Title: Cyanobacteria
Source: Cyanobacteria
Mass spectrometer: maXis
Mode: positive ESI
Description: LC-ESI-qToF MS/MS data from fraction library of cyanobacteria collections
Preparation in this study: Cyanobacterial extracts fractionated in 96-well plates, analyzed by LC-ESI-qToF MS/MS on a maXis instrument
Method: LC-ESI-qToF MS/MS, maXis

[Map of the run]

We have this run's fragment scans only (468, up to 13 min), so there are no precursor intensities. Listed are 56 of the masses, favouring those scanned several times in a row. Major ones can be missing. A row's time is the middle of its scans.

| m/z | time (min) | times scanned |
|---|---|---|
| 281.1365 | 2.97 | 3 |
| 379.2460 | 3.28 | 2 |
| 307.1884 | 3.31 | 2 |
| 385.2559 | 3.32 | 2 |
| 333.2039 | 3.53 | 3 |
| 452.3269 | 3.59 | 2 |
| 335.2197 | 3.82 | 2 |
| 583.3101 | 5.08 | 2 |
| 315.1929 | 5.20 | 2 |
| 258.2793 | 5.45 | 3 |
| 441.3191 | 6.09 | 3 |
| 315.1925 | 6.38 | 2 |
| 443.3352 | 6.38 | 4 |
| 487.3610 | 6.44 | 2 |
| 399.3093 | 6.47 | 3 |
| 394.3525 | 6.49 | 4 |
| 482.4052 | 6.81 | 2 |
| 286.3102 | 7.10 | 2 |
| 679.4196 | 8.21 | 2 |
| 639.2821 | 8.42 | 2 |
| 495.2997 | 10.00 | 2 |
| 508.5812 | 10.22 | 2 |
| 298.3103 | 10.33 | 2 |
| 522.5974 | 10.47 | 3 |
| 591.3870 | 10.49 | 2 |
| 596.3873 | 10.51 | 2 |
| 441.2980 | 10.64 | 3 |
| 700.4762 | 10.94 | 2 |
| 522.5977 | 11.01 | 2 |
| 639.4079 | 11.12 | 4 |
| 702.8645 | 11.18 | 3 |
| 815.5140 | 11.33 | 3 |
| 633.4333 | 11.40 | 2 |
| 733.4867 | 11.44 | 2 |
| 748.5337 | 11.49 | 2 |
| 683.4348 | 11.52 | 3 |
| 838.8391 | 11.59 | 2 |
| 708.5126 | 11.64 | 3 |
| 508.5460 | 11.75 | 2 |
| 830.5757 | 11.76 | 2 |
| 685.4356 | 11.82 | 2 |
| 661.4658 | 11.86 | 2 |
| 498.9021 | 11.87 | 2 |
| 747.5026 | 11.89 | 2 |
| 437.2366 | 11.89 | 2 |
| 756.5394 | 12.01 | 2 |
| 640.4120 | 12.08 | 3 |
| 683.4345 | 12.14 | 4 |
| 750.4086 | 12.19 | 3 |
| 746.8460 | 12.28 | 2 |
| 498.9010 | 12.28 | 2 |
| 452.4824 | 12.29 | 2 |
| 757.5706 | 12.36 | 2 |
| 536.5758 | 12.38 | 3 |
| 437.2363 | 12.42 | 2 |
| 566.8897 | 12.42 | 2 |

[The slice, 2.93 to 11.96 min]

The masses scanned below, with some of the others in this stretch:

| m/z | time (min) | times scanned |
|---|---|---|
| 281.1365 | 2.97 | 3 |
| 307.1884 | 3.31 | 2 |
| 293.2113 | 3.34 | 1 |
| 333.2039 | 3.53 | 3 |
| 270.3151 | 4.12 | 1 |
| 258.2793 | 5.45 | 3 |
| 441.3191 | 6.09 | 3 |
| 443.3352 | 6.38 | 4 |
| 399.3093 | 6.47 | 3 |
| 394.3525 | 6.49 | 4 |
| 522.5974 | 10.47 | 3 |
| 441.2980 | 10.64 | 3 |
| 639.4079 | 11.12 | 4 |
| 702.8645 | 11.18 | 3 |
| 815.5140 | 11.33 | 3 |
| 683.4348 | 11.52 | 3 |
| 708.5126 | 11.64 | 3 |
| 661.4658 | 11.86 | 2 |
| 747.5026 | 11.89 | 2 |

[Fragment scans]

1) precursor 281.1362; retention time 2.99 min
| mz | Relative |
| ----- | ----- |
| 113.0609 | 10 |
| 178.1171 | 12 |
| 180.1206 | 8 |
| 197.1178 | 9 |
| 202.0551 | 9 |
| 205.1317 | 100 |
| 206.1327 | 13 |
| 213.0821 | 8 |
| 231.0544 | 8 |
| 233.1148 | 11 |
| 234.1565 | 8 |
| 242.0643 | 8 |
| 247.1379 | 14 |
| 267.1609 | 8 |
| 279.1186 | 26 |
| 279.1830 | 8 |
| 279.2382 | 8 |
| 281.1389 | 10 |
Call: Best ion formula, uncertain: C15H21O5+. A better scan would help confirm this. Some main peaks are unassigned, so the spectrum may be mixed.

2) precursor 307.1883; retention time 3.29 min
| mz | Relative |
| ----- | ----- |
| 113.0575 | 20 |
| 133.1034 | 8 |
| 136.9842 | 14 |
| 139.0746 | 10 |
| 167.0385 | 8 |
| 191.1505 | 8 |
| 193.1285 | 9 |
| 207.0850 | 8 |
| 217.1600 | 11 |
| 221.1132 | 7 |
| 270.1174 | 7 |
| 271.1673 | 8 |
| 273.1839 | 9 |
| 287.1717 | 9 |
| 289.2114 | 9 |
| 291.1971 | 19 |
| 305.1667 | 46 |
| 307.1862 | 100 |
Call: Best ion formula, uncertain: C18H27O4+. A better scan would help confirm this.

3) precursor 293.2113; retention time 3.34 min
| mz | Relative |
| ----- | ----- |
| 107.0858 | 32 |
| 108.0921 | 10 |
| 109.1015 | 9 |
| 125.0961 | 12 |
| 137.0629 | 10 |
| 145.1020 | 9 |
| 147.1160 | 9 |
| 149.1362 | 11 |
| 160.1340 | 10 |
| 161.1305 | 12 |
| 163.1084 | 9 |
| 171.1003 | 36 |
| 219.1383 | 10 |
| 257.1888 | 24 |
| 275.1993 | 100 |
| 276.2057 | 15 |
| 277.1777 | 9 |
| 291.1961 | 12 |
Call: Probably FA 18:4;O, C18H28O3, as [M+H]+. Confidence 0.72.
Peaks: m/z 277.1777 C17H25O3+ (loss of CH4); m/z 275.1993 C18H27O2+ (loss of H2O); m/z 257.1888 C18H25O+ (loss of 2 H2O); m/z 219.1383 C14H19O2+ (loss of C4H10O); m/z 171.1003 C9H15O3+; m/z 161.1305 C12H17+; m/z 147.1160 C11H15+; m/z 145.1020 C11H13+; m/z 125.0961 C8H13O+; m/z 109.1015 C8H13+; m/z 107.0858 C8H11+

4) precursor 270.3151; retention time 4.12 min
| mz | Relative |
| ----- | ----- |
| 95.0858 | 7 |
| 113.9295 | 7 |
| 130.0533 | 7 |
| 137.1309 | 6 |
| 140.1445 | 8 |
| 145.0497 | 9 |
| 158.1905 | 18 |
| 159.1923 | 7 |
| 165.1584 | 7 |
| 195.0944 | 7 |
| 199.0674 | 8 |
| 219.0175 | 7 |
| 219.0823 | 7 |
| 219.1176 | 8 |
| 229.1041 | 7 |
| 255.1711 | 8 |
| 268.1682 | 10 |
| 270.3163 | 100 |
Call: Best ion formula, uncertain: C18H40N+.

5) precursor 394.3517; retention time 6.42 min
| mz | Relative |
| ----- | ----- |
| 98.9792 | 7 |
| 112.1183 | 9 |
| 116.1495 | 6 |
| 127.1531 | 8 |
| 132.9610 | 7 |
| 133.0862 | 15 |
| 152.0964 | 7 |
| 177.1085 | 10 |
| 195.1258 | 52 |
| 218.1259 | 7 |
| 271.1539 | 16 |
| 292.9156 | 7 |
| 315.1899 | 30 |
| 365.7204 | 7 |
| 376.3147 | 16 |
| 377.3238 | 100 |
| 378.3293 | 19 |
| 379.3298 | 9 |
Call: C21H48NO5+; most likely C21H44O5 as [M+NH4]+. No structure assigned. A better scan would help confirm this. Confidence 0.89.
Peaks: m/z 377.3238 C21H45O5+ (loss of NH3)
Possible structures for C21H44O5 [M+NH4]+ (probability): 2-[2-[2-(2-tridecoxyethoxy)ethoxy]ethoxy]ethanol, CCCCCCCCCCCCCOCCOCCOCCOCCO: 0.19; 2-[2-[2-[2-(11-methyldodecoxy)ethoxy]ethoxy]ethoxy]ethanol, CC(C)CCCCCCCCCCOCCOCCOCCOCCO: 0.08; CCCCCCCCCC(C)CCOCCOCCOCCOCCO (in silico): 0.03; none of these: 0.70

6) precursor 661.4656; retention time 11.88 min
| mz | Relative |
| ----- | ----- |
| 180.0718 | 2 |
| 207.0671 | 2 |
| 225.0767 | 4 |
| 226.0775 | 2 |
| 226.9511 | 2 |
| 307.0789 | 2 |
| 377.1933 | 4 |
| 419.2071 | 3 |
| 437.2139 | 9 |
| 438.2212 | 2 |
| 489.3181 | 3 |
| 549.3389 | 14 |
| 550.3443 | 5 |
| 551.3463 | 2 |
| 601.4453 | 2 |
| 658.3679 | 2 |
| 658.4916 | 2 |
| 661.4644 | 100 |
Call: Best ion formula, uncertain: C37H66NaO8+. Confidence 0.57.
Peaks: m/z 661.4644 C37H66NaO8+ precursor; m/z 549.3389 C29H50NaO8+; m/z 489.3181 C27H46NaO6+; m/z 437.2139 C21H34NaO8+; m/z 419.2071 C21H32NaO7+; m/z 377.1933 C19H30NaO6+; m/z 225.0767 C11H13O5+; m/z 207.0671 C11H11O4+

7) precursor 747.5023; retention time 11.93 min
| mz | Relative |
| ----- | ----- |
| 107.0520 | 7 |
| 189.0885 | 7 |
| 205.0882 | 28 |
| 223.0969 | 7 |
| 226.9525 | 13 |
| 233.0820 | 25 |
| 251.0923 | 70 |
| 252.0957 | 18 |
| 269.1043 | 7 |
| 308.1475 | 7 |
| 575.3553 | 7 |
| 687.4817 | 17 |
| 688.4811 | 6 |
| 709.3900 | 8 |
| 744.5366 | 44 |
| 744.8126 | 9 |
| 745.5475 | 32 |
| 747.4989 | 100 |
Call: Best ion formula, uncertain: C43H71O10+. Confidence 0.69.
Peaks: m/z 747.4989 C43H71O10+ precursor; m/z 687.4817 C41H67O8+ (loss of C2H4O2); m/z 575.3553 C33H51O8+; m/z 269.1043 C13H17O6+; m/z 251.0923 C13H15O5+; m/z 233.0820 C13H13O4+; m/z 223.0969 C12H15O4+; m/z 205.0882 C12H13O3+

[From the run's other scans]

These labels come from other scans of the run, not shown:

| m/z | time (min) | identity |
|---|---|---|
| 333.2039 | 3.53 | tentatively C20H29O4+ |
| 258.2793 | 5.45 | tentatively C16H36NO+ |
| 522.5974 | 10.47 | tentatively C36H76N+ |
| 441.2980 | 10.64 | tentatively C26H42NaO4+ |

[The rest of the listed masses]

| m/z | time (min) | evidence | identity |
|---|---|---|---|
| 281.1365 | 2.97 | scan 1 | tentatively C15H21O5+ (the spectrum may be mixed) |
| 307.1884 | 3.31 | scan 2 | tentatively C18H27O4+ |
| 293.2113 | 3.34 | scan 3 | likely FA 18:4;O, C18H28O3 [M+H]+ |
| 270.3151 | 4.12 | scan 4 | tentatively C18H40N+ |
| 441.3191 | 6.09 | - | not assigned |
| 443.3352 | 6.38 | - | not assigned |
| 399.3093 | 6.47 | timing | probably [M+Na]+ of the molecule that gives 394.3525 (C21H44O5) |
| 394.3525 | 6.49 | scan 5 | probably C21H44O5 [M+NH4]+ |
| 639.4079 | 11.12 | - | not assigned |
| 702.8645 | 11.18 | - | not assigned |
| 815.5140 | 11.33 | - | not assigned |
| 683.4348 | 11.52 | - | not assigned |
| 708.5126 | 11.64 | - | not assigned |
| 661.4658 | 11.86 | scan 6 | tentatively C37H66NaO8+ |
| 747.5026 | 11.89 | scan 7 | tentatively C43H71O10+ |

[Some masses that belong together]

- At 6.49 min, 2 masses probably come from one molecule, C21H44O5: 394.3525 [M+NH4]+ and 399.3093 [M+Na]+.